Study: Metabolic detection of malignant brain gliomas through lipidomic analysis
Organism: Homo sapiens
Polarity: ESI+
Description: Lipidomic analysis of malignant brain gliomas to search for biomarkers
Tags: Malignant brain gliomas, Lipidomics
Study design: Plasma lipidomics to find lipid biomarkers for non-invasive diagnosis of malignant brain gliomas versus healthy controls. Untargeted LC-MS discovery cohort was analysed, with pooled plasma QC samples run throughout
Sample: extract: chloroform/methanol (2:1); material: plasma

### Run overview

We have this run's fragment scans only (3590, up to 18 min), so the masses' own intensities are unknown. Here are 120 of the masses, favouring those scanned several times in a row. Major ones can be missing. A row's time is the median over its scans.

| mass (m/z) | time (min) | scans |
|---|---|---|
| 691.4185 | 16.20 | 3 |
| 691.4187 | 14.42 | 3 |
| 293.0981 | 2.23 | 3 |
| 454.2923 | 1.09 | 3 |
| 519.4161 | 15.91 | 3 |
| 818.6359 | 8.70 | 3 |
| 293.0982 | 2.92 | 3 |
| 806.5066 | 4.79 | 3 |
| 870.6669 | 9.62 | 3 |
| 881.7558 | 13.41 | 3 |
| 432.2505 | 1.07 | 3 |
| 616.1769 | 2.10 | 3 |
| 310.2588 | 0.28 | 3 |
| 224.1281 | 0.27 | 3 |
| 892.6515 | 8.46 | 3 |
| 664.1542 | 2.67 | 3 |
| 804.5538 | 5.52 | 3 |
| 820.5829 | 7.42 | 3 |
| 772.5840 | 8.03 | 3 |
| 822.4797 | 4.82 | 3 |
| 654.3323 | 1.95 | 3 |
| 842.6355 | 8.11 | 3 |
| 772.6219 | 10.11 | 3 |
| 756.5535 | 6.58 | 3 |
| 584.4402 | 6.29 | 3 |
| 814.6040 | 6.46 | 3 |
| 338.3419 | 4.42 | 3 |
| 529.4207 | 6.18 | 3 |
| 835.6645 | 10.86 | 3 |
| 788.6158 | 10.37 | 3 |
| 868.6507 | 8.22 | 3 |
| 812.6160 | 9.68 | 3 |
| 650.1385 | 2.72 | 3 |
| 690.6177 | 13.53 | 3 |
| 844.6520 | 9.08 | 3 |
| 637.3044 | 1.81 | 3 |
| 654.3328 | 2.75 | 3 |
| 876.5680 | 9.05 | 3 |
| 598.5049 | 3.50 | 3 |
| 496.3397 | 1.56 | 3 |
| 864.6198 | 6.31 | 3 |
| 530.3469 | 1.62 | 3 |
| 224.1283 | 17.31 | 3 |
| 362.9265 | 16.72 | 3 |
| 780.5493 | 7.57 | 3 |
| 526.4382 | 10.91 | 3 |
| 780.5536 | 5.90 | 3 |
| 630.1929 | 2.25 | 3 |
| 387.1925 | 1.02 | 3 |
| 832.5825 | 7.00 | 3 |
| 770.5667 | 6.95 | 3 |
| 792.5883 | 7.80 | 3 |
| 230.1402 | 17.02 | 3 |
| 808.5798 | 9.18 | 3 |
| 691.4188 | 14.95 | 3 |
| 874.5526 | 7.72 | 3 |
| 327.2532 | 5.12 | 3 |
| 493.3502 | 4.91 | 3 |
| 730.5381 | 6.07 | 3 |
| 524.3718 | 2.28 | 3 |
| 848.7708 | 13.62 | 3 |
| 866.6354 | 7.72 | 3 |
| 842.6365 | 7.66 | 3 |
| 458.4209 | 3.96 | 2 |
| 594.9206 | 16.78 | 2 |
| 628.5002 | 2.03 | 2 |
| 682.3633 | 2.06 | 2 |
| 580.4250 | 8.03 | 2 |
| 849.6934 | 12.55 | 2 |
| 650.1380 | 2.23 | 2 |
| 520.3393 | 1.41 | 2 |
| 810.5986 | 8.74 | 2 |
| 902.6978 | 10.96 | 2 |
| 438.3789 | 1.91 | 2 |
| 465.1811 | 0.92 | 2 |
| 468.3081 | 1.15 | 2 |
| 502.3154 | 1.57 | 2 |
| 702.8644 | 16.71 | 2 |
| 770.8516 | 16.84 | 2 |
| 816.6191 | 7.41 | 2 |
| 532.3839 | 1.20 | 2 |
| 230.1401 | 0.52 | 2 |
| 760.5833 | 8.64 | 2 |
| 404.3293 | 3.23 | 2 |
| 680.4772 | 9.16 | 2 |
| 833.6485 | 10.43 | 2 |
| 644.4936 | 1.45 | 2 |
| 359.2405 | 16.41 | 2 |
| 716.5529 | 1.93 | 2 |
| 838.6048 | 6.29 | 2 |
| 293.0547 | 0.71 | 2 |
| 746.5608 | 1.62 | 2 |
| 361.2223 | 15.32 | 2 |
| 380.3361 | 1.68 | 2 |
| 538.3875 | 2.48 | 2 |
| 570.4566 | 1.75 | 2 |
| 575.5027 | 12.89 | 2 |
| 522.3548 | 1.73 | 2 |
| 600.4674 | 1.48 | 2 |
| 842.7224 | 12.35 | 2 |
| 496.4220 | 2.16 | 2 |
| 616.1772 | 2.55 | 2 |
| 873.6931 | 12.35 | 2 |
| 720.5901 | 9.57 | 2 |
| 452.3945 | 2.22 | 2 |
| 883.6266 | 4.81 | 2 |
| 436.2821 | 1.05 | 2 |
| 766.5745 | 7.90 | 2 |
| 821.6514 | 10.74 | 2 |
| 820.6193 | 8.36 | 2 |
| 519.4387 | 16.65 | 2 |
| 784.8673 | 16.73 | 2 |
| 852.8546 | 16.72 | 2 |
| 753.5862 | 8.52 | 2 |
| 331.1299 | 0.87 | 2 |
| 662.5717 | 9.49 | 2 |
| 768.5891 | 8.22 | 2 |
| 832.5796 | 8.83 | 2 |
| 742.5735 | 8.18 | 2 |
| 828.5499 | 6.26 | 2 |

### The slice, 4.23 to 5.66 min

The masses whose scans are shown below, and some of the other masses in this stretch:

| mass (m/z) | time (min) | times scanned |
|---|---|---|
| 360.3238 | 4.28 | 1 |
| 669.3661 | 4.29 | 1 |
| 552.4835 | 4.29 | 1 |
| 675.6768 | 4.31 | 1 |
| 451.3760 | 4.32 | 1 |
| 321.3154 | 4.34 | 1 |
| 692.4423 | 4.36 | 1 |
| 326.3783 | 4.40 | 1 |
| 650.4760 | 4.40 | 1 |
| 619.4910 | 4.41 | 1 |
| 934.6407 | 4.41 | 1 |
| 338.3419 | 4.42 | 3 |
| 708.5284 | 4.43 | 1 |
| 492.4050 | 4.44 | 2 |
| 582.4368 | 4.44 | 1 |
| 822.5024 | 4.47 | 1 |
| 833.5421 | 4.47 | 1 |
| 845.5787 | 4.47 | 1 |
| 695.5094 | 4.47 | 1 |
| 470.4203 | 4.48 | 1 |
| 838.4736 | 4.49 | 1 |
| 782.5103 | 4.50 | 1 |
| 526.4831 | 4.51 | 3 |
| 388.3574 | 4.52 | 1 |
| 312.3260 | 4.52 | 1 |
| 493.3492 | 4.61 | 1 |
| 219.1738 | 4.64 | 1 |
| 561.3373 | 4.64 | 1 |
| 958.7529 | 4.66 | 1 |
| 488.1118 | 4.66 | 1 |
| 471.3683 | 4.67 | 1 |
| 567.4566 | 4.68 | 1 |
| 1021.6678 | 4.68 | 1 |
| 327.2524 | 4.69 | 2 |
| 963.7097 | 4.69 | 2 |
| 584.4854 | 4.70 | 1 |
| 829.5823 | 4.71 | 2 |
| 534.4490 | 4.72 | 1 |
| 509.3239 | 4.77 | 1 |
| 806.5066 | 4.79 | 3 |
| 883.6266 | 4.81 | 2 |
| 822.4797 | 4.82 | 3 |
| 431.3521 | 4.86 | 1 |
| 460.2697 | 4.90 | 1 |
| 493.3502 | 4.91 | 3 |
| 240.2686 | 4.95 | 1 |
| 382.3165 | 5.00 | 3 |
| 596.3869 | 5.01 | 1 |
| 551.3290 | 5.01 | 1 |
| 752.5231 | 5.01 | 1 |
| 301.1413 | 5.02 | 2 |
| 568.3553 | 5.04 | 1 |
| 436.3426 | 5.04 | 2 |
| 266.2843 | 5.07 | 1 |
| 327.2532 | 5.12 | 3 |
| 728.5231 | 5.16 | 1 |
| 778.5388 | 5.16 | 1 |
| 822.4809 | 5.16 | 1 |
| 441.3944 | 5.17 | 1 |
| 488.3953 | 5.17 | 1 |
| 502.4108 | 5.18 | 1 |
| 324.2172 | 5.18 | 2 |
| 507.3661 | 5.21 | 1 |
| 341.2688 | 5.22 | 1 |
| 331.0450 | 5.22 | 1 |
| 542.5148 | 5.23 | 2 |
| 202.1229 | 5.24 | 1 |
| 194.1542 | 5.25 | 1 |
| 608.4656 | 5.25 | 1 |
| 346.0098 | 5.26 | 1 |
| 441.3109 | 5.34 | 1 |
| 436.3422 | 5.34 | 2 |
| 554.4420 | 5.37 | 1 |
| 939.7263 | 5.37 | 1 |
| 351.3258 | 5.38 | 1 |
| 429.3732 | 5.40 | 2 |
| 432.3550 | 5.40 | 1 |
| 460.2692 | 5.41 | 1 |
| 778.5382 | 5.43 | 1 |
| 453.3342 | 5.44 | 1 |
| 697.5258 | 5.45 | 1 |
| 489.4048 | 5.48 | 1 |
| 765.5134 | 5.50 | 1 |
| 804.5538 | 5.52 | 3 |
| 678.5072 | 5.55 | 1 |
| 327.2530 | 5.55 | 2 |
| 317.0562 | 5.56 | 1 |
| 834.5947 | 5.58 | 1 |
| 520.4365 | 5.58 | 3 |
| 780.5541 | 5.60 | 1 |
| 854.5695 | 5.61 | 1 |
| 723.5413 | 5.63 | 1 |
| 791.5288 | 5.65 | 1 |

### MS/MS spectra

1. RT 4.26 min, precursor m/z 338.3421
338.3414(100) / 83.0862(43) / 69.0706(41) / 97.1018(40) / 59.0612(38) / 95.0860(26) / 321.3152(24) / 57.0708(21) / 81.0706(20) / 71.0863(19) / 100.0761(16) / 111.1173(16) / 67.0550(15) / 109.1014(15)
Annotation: The ion is C22H44NO+. Possibly formed in the source.
Peaks: m/z 57.0708 C4H9+; m/z 67.0550 C5H7+; m/z 69.0706 C5H9+; m/z 71.0863 C5H11+; m/z 81.0706 C6H9+; m/z 83.0862 C6H11+; m/z 95.0860 C7H11+; m/z 97.1018 C7H13+; m/z 100.0761 C5H10NO+; m/z 109.1014 C8H13+; m/z 111.1173 C8H15+; m/z 321.3152 C22H41O+ (NH3 lost); m/z 338.3414 C22H44NO+ (precursor)

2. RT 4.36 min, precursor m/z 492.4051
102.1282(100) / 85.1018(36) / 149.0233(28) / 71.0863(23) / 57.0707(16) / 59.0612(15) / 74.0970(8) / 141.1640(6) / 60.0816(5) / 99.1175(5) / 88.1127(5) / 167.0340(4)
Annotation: The ion is C30H54NO4+. Class: Benzene and substituted derivatives.
Peaks: m/z 57.0707 C4H9+; m/z 71.0863 C5H11+; m/z 85.1018 C6H13+; m/z 99.1175 C7H15+; m/z 141.1640 C10H21+; m/z 149.0233 C8H5O3+; m/z 167.0340 C8H7O4+

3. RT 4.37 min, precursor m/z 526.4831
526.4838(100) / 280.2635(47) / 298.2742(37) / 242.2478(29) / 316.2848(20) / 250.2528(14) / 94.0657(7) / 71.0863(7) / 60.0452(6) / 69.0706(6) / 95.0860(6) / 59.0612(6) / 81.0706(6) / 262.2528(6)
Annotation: The ion is C32H64NO4+.
Peaks: m/z 60.0452 C2H6NO+; m/z 69.0706 C5H9+; m/z 71.0863 C5H11+; m/z 81.0706 C6H9+; m/z 94.0657 C6H8N+; m/z 95.0860 C7H11+; m/z 242.2478 C15H32NO+; m/z 250.2528 C17H32N+; m/z 262.2528 C18H32N+; m/z 280.2635 C18H34NO+; m/z 298.2742 C18H36NO2+; m/z 316.2848 C18H38NO3+; m/z 526.4838 C32H64NO4+ (precursor)

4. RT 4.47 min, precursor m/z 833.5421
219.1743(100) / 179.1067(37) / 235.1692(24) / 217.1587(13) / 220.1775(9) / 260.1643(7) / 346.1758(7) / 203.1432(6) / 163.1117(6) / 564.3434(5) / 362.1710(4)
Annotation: C48H73N4O8+; most likely C48H69N3O8 as [M+NH4]+. No structure assigned. Class: Benzene and substituted derivatives.
Peaks: m/z 163.1117 C11H15O+; m/z 179.1067 C11H15O2+; m/z 203.1432 C14H19O+; m/z 217.1587 C15H21O+; m/z 219.1743 C15H23O+; m/z 235.1692 C15H23O2+; m/z 346.1758 C18H24N3O4+; m/z 362.1710 C18H24N3O5+

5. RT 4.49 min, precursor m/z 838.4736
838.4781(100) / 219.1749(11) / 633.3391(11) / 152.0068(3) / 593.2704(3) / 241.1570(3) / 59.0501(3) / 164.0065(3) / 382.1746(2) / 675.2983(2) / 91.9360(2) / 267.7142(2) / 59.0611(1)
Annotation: Ion formula probably C48H69KN3O7+. This ion alone may not settle the call.
Peaks: m/z 59.0501 C3H7O+; m/z 59.0611 C2H7N2+; m/z 219.1749 C15H23O+; m/z 382.1746 C16H29KN3O5+; m/z 593.2704 C36H42KO5+; m/z 633.3391 C40H50KO4+; m/z 838.4781 C48H69KN3O7+ (precursor)

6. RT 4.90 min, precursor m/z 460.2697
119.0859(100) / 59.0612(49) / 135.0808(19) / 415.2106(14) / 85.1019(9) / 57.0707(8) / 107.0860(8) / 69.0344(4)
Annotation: Small ions: 119.0859 C9H11+, 107.0860 C8H11+, 85.1019 C6H13+, 59.0612 C2H7N2+, 57.0707 C4H9+. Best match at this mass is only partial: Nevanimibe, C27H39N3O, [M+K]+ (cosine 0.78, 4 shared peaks).

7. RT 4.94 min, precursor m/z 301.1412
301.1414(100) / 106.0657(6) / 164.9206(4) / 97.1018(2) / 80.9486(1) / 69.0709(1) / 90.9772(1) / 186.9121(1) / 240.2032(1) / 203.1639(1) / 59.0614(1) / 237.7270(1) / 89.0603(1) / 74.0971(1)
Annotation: Ion formula probably C13H21N2O6+. This spectrum alone may not be enough to confirm it.
Peaks: m/z 59.0614 C2H7N2+; m/z 69.0709 C5H9+; m/z 74.0971 C4H12N+; m/z 89.0603 C4H9O2+; m/z 97.1018 C7H13+; m/z 106.0657 C7H8N+; m/z 301.1414 C13H21N2O6+ (precursor)

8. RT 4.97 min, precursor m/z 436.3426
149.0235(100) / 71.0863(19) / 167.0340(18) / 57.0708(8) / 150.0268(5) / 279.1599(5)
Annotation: C26H46NO4+; most likely C26H42O4 as [M+NH4]+. No structure assigned. Class: Benzene and substituted derivatives.
Peaks: m/z 57.0708 C4H9+; m/z 71.0863 C5H11+; m/z 149.0235 C8H5O3+; m/z 167.0340 C8H7O4+; m/z 279.1599 C16H23O4+
Ranked candidates for C26H42O4 [M+NH4]+: Dinonyl phthalate, CCCCCCCCCOC(=O)c1ccccc1C(=O)OCCCCCCCCC: 0.11; Octyl decyl phthalate, CCCCCCCCCCOC(=O)c1ccccc1C(=O)OCCCCCCCC: 0.05; 1-O-heptyl 2-O-undecyl benzene-1,2-dicarboxylate, CCCCCCCCCCCOC(=O)c1ccccc1C(=O)OCCCCCCC: 0.04; bis(2-ethylheptyl) benzene-1,2-dicarboxylate, CCCCCC(CC)COC(=O)c1ccccc1C(=O)OCC(CC)CCCCC: 0.03; not listed: 0.77

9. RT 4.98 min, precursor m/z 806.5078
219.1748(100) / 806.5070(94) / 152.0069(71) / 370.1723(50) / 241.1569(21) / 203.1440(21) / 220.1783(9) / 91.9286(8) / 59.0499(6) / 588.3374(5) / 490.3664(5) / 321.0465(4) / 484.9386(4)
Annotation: [M+Na]+ of C48H69N3O6; best candidate, uncertain: Irganox 3114, CC(C)(C)c1cc(Cn2c(=O)n(Cc3cc(C(C)(C)C)c(O)c(C(C)(C)C)c3)c(=O)n(Cc3cc(C(C)(C)C)c(O)c(C(C)(C)C)c3)c2=O)cc(C(C)(C)C)c1O.
Peaks: m/z 59.0499 C3H7O+; m/z 152.0069 C3H3N3NaO3+; m/z 203.1440 C14H19O+; m/z 219.1748 C15H23O+; m/z 588.3374 C36H46NO6+; m/z 806.5070 C48H69N3NaO6+ (precursor)
Ranked candidates for C48H69N3O6 [M+Na]+: Irganox 3114, CC(C)(C)c1cc(Cn2c(=O)n(Cc3cc(C(C)(C)C)c(O)c(C(C)(C)C)c3)c(=O)n(Cc3cc(C(C)(C)C)c(O)c(C(C)(C)C)c3)c2=O)cc(C(C)(C)C)c1O: 0.68; not listed: 0.32

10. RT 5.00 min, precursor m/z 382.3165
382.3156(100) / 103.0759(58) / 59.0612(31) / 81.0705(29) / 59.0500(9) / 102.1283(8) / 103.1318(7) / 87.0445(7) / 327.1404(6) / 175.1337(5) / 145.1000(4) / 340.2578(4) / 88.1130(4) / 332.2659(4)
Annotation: Small ions: 102.1283 C6H16N+, 88.1130 C5H14N+, 87.0445 C4H7O2+, 81.0705 C6H9+, 59.0612 C2H7N2+, 59.0500 C3H7O+.

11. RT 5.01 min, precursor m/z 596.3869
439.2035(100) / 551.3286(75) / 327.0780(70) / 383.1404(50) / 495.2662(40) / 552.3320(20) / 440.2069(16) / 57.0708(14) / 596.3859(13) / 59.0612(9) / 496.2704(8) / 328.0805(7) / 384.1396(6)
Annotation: Small ions: 59.0612 C2H7N2+, 57.0708 C4H9+. Formula candidates: C36H55NO4P+, score 0.09.

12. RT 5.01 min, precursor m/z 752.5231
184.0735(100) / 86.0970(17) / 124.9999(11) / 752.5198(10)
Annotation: [M+H]+ of PC 34:5, C42H74NO8P (rule-based lipid annotation).
Peaks: m/z 86.0970 C5H12N+; m/z 124.9999 C2H6O4P+; m/z 184.0735 C5H15NO4P+; m/z 752.5198 C42H75NO8P+ (precursor)

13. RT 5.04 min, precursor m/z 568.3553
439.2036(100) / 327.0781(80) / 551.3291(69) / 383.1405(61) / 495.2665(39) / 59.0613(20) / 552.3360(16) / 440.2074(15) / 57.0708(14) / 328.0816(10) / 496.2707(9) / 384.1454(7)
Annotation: C34H51NO4P+; most likely C34H47O4P as [M+NH4]+. No structure assigned.
Peaks: m/z 57.0708 C4H9+; m/z 327.0781 C18H16O4P+; m/z 383.1405 C22H24O4P+; m/z 439.2036 C26H32O4P+; m/z 495.2665 C30H40O4P+ (C4H11N lost); m/z 551.3291 C34H48O4P+ (NH3 lost); m/z 552.3360 C34H49O4P+•
Ranked candidates for C34H47O4P [M+NH4]+: bis(2,4-ditert-butylphenyl) phenyl phosphate, CC(C)(C)c1ccc(OP(=O)(Oc2ccccc2)Oc2ccc(C(C)(C)C)cc2C(C)(C)C)c(C(C)(C)C)c1: 0.44; CC(C)(C)c1ccc(OP(=O)(Oc2ccc(C(C)(C)C)cc2)Oc2ccc(C(C)(C)C)cc2C(C)(C)C)cc1 (in silico): 0.04; not listed: 0.52

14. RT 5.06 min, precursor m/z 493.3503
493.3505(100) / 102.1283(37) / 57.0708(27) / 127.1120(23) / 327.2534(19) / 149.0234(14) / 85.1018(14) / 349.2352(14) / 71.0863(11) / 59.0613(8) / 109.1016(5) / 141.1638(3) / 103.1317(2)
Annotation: The ion is C27H50NaO6+.
Peaks: m/z 57.0708 C4H9+; m/z 71.0863 C5H11+; m/z 85.1018 C6H13+; m/z 109.1016 C8H13+; m/z 127.1120 C8H15O+; m/z 141.1638 C10H21+; m/z 149.0234 C8H5O3+; m/z 349.2352 C19H34NaO4+; m/z 493.3505 C27H50NaO6+ (precursor)

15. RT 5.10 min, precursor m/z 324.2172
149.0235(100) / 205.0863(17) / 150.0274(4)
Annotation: [M+NH4]+ of C18H26O4; a weak lead is 2-O-(3-methylbutyl) 1-O-pentyl benzene-1,2-dicarboxylate, CCCCCOC(=O)c1ccccc1C(=O)OCCC(C)C or something close to it.
Peaks: m/z 149.0235 C8H5O3+

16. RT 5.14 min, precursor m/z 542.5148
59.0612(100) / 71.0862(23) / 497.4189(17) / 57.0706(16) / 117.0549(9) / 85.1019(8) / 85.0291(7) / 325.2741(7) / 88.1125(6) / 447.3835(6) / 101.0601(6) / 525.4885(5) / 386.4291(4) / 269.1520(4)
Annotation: Small ions: 117.0549 C5H9O3+, 88.1125 C5H14N+, 85.1019 C6H13+, 85.0291 C4H5O2+, 71.0862 C5H11+, 59.0612 C2H7N2+, 57.0706 C4H9+.

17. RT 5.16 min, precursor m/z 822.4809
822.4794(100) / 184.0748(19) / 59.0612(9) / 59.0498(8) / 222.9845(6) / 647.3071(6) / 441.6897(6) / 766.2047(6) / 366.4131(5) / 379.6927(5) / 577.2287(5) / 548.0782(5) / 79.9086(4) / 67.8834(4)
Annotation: Small ions: 59.0612 C2H7N2+, 59.0498 C3H7O+.

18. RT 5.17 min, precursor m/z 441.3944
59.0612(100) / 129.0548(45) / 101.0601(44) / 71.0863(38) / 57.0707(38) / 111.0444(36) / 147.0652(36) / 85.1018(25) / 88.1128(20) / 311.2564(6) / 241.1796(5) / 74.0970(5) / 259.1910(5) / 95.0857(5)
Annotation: C27H53O4+; most likely C27H52O4 as [M+H]+. No structure assigned.
Peaks: m/z 57.0707 C4H9+; m/z 71.0863 C5H11+; m/z 85.1018 C6H13+; m/z 95.0857 C7H11+; m/z 101.0601 C5H9O2+; m/z 111.0444 C6H7O2+; m/z 129.0548 C6H9O3+; m/z 147.0652 C6H11O4+; m/z 241.1796 C14H25O3+; m/z 259.1910 C14H27O4+
Ranked candidates for C27H52O4 [M+H]+: CCCCCCCCCCCCCOC(=O)CCCCC(=O)OCCCCCCCC (in silico): 0.14; not listed: 0.86

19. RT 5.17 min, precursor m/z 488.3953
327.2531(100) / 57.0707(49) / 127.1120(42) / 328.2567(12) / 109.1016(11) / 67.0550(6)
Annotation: Ion formula probably C27H54NO6+.
Peaks: m/z 57.0707 C4H9+; m/z 67.0550 C5H7+; m/z 109.1016 C8H13+; m/z 127.1120 C8H15O+; m/z 327.2531 C19H35O4+

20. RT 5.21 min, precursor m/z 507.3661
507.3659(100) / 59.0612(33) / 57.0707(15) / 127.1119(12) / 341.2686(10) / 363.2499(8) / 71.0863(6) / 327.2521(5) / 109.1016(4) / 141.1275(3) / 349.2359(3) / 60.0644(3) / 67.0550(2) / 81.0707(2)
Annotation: The ion is C28H52NaO6+. Class: Glycerolipids.
Peaks: m/z 57.0707 C4H9+; m/z 67.0550 C5H7+; m/z 71.0863 C5H11+; m/z 81.0707 C6H9+; m/z 109.1016 C8H13+; m/z 127.1119 C8H15O+; m/z 141.1275 C9H17O+; m/z 327.2521 C17H36NaO4+; m/z 349.2359 C19H34NaO4+; m/z 363.2499 C20H36NaO4+; m/z 507.3659 C28H52NaO6+ (precursor)

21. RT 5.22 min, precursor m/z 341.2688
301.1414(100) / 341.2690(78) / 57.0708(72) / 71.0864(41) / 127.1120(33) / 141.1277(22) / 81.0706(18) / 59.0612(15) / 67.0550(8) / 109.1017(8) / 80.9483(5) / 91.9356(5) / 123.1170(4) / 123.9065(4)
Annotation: The ion is C20H37O4+. Possibly formed in the source.
Peaks: m/z 57.0708 C4H9+; m/z 67.0550 C5H7+; m/z 71.0864 C5H11+; m/z 81.0706 C6H9+; m/z 109.1017 C8H13+; m/z 123.1170 C9H15+; m/z 127.1120 C8H15O+; m/z 141.1277 C9H17O+; m/z 341.2690 C20H37O4+ (precursor)

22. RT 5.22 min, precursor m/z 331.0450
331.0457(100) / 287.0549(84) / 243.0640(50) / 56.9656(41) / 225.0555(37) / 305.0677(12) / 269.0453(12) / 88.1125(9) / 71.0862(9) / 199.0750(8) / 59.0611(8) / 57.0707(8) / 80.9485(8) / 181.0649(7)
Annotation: Small ions: 88.1125 C5H14N+, 71.0862 C5H11+, 59.0611 C2H7N2+, 57.0707 C4H9+.

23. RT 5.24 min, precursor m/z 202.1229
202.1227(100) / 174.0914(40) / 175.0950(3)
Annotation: [M+H]+ of C13H15NO; best candidate, uncertain: 6-ethoxy-2,4-dimethylquinoline, CCOc1ccc2nc(C)cc(C)c2c1.
Peaks: m/z 174.0914 C11H12NO+ (C2H4 lost); m/z 202.1227 C13H16NO+ (precursor)
Ranked candidates for C13H15NO [M+H]+: 6-ethoxy-2,4-dimethylquinoline, CCOc1ccc2nc(C)cc(C)c2c1: 0.66; not listed: 0.34

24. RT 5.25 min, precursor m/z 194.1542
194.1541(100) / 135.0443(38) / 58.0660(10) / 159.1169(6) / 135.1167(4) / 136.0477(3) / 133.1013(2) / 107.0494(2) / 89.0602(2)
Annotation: C12H20NO+; most likely C12H19NO as [M+H]+. No structure assigned.

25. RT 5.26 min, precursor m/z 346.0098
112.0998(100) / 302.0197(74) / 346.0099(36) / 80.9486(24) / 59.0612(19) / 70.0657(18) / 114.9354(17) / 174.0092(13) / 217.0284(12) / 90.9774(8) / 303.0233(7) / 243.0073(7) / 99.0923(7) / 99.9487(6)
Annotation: Probably not a sample metabolite as such: iron adduct ion, FeC10H14N2O8+.

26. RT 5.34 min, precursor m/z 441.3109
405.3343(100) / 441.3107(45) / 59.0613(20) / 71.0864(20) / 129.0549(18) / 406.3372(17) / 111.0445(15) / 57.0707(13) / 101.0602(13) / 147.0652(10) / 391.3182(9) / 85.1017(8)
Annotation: Losses from the precursor: HCl to 405.3343. Small ions: 85.1017 C6H13+, 71.0864 C5H11+, 59.0613 C2H7N2+, 57.0707 C4H9+.

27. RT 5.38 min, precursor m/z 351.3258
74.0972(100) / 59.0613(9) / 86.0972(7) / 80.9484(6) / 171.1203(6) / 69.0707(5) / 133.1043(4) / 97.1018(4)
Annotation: Small ions: 86.0972 C5H12N+, 74.0972 C4H12N+, 59.0613 C2H7N2+.

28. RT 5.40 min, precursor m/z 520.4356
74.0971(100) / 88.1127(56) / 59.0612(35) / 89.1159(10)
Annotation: Small ions: 88.1127 C5H14N+, 74.0971 C4H12N+, 59.0612 C2H7N2+.

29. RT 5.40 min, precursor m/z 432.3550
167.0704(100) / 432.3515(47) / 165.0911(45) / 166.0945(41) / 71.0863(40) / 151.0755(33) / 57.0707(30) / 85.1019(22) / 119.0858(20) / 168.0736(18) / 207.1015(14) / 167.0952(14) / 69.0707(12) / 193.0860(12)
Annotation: Ion formula probably C28H47O3+. What was isolated is the M+1 isotope of that ion.

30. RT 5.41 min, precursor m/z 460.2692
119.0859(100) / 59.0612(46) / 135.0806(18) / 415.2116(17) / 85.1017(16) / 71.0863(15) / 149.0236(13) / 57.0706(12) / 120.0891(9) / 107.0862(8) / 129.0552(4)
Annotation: Losses from the precursor: C2H7N to 415.2116. Small ions: 119.0859 C9H11+, 107.0862 C8H11+, 85.1017 C6H13+, 71.0863 C5H11+, 59.0612 C2H7N2+, 57.0706 C4H9+. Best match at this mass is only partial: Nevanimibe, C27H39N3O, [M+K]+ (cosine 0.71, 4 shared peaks).

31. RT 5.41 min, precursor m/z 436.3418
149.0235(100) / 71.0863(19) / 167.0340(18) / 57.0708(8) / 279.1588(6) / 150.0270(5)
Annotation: C26H46NO4+; most likely C26H42O4 as [M+NH4]+. No structure assigned.
Peaks: m/z 57.0708 C4H9+; m/z 71.0863 C5H11+; m/z 149.0235 C8H5O3+; m/z 167.0340 C8H7O4+; m/z 279.1588 C16H23O4+
Ranked candidates for C26H42O4 [M+NH4]+: Dinonyl phthalate, CCCCCCCCCOC(=O)c1ccccc1C(=O)OCCCCCCCCC: 0.11; Octyl decyl phthalate, CCCCCCCCCCOC(=O)c1ccccc1C(=O)OCCCCCCCC: 0.05; 1-O-heptyl 2-O-undecyl benzene-1,2-dicarboxylate, CCCCCCCCCCCOC(=O)c1ccccc1C(=O)OCCCCCCC: 0.04; bis(2-ethylheptyl) benzene-1,2-dicarboxylate, CCCCCC(CC)COC(=O)c1ccccc1C(=O)OCC(CC)CCCCC: 0.03; not listed: 0.77

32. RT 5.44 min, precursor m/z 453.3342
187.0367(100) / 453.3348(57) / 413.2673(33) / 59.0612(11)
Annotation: C28H46NaO3+; most likely C28H46O3 as [M+Na]+. No structure assigned. This ion alone may not settle the call.
Peaks: m/z 187.0367 C9H8NaO3+; m/z 453.3348 C28H46NaO3+ (precursor)

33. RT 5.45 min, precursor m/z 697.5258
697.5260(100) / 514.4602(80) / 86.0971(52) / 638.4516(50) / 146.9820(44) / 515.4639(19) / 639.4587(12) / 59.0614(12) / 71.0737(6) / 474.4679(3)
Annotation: The ion is C37H75N2NaO6P+. Class: Sphingolipids.
Peaks: m/z 59.0614 C2H7N2+; m/z 86.0971 C5H12N+; m/z 146.9820 C2H5NaO4P+; m/z 514.4602 C32H61NNaO2+; m/z 638.4516 C34H66NNaO6P+ (C3H9N lost); m/z 697.5260 C37H75N2NaO6P+ (precursor)

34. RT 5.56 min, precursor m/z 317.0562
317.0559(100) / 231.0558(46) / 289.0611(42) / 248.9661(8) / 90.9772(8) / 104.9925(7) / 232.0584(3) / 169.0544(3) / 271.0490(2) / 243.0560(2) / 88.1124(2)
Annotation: Losses from the precursor: C3H2O3 to 231.0558. Formula candidates: C10H13N4O6S+, score 0.09.

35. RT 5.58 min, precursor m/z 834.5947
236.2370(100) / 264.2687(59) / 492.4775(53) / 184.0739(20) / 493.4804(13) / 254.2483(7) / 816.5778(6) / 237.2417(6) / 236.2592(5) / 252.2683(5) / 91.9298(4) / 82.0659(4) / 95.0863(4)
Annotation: C44H84NO13+; most likely C44H83NO13 as [M+H]+. No structure assigned.
Peaks: m/z 82.0659 C5H8N+; m/z 95.0863 C7H11+; m/z 236.2370 C16H30N+; m/z 252.2683 C17H34N+; m/z 254.2483 C16H32NO+; m/z 264.2687 C18H34N+; m/z 492.4775 C32H62NO2+

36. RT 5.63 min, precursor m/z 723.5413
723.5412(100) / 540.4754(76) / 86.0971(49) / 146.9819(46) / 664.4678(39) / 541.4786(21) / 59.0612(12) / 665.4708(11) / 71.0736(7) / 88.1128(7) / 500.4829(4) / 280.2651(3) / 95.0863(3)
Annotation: The ion is C39H77N2NaO6P+.
Peaks: m/z 59.0612 C2H7N2+; m/z 86.0971 C5H12N+; m/z 88.1128 C5H14N+; m/z 95.0863 C7H11+; m/z 146.9819 C2H5NaO4P+; m/z 280.2651 C18H34NO+; m/z 540.4754 C34H63NNaO2+; m/z 664.4678 C36H68NNaO6P+ (C3H9N lost); m/z 723.5412 C39H77N2NaO6P+ (precursor)

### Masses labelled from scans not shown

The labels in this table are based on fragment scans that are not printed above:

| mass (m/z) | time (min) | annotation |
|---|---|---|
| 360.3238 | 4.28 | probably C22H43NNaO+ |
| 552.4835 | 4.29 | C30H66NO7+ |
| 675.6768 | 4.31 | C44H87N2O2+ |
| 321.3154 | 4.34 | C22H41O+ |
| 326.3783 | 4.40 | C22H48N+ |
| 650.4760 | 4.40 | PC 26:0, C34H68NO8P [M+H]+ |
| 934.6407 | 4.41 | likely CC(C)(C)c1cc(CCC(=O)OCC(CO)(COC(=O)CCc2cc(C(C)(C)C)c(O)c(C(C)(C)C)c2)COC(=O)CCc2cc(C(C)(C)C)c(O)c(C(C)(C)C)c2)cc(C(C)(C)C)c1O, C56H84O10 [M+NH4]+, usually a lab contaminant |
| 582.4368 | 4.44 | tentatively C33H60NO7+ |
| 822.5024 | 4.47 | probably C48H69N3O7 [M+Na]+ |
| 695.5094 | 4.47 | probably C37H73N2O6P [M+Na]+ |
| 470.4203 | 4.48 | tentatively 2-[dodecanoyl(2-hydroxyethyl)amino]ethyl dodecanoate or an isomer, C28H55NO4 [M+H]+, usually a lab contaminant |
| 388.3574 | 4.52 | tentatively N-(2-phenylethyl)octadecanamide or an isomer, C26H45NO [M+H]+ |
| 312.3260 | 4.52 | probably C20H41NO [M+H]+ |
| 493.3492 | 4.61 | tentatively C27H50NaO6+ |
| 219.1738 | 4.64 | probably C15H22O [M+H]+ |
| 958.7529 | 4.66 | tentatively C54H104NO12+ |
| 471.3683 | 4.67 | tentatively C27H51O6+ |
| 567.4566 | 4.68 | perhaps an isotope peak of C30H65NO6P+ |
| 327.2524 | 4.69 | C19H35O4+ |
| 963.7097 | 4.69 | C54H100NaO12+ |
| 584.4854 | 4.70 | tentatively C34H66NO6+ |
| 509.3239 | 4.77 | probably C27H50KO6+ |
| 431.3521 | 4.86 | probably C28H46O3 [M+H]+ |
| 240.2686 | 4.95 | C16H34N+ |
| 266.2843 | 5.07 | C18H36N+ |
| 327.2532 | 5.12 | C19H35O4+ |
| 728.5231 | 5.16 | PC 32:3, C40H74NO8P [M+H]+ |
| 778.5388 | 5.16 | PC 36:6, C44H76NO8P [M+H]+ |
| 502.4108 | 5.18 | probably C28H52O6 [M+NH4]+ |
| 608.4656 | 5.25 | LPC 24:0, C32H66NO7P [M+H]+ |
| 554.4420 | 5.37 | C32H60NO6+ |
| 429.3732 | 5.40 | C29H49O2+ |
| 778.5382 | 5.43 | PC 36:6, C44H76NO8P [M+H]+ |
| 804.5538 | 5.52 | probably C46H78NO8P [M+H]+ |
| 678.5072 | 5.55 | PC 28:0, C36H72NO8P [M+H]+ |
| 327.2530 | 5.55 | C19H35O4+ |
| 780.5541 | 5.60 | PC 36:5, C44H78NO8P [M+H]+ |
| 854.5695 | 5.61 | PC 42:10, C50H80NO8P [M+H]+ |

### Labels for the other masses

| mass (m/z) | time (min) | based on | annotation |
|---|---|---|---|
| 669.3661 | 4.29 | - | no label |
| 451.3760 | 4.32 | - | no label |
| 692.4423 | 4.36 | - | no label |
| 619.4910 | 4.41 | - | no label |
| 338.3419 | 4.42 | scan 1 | C22H44NO+ |
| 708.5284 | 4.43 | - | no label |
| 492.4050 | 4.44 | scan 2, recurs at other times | C30H54NO4+ (perhaps background, or a peak's tail) |
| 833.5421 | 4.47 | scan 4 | probably C48H69N3O8 [M+NH4]+ |
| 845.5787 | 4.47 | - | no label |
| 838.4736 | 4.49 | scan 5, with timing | probably [M+K]+ of the molecule that gives 822.5024 (C48H69N3O7) |
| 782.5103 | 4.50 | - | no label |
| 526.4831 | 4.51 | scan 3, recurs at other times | C32H64NO4+ (perhaps background, or a peak's tail) |
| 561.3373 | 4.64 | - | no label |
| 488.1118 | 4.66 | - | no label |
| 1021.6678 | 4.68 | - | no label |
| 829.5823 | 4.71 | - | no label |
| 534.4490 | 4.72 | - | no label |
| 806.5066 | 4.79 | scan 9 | tentatively Irganox 3114, C48H69N3O6 [M+Na]+, usually a lab contaminant |
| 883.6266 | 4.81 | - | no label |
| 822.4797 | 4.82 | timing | probably [M+K]+ of the molecule that gives 806.5066 (tentatively Irganox 3114), usually a lab contaminant |
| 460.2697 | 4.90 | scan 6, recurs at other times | no label (perhaps background, or a peak's tail) |
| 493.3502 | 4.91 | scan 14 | C27H50NaO6+ |
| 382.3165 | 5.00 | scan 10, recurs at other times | no label (perhaps background, or a peak's tail) |
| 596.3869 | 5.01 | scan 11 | no label |
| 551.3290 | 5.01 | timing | probably [M+H]+ of the molecule that gives 568.3553 (C34H47O4P) |
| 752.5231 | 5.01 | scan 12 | PC 34:5, C42H74NO8P [M+H]+ |
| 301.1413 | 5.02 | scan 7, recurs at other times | tentatively C13H21N2O6+ (perhaps background, or a peak's tail) |
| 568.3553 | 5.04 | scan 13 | probably C34H47O4P [M+NH4]+ |
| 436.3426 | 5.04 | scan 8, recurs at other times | probably C26H42O4 [M+NH4]+ (perhaps background, or a peak's tail) |
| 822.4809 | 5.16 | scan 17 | no label |
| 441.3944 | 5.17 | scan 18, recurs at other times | probably C27H52O4 [M+H]+ (perhaps background, or a peak's tail) |
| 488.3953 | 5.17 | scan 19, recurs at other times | tentatively C27H54NO6+ (perhaps background, or a peak's tail) |
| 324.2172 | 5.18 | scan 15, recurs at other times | tentatively 2-O-(3-methylbutyl) 1-O-pentyl benzene-1,2-dicarboxylate or an isomer, C18H26O4 [M+NH4]+, usually a lab contaminant (perhaps background, or a peak's tail) |
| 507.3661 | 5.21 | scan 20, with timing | probably [M+Na]+ of the molecule that gives 502.4108 (C28H52O6) |
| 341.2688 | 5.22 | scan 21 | C20H37O4+ |
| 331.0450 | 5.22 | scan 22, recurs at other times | no label (perhaps background, or a peak's tail) |
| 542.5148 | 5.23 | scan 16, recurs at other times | no label (perhaps background, or a peak's tail) |
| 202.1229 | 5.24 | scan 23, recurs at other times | tentatively 6-ethoxy-2,4-dimethylquinoline, C13H15NO [M+H]+ (perhaps background, or a peak's tail) |
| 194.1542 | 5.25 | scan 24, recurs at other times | probably C12H19NO [M+H]+ (perhaps background, or a peak's tail) |
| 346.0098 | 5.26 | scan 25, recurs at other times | probably an iron adduct ion (perhaps background, or a peak's tail) |
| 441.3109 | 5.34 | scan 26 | no label |
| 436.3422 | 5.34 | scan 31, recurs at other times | probably C26H42O4 [M+NH4]+ (perhaps background, or a peak's tail) |
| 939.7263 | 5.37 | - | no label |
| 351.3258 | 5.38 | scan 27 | no label |
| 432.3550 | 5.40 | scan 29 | perhaps an isotope peak of C28H47O3+ |
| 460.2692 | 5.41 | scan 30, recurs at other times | no label (perhaps background, or a peak's tail) |
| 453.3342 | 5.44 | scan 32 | probably C28H46O3 [M+Na]+ |
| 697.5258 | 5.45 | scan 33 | C37H75N2NaO6P+ |
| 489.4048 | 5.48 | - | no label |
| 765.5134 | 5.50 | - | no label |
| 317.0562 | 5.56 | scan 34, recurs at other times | no label (perhaps background, or a peak's tail) |
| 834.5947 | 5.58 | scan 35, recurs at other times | probably C44H83NO13 [M+H]+ (perhaps background, or a peak's tail) |
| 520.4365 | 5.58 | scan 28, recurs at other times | no label (perhaps background, or a peak's tail) |
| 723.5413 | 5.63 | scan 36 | C39H77N2NaO6P+ |
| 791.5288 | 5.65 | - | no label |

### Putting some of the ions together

- At 4.47 min, 2 masses probably come from one molecule, C48H69N3O7: 822.5024 [M+Na]+ and 838.4736 [M+K]+.
- At 4.79 min, 2 masses probably come from one molecule, tentatively Irganox 3114 (C48H69N3O6), usually a lab contaminant: 806.5066 [M+Na]+ and 822.4797 [M+K]+.
- At 5.04 min, 2 masses probably come from one molecule, C34H47O4P: 568.3553 [M+NH4]+ and 551.3290 [M+H]+.
- At 5.18 min, 2 masses probably come from one molecule, C28H52O6: 502.4108 [M+NH4]+ and 507.3661 [M+Na]+.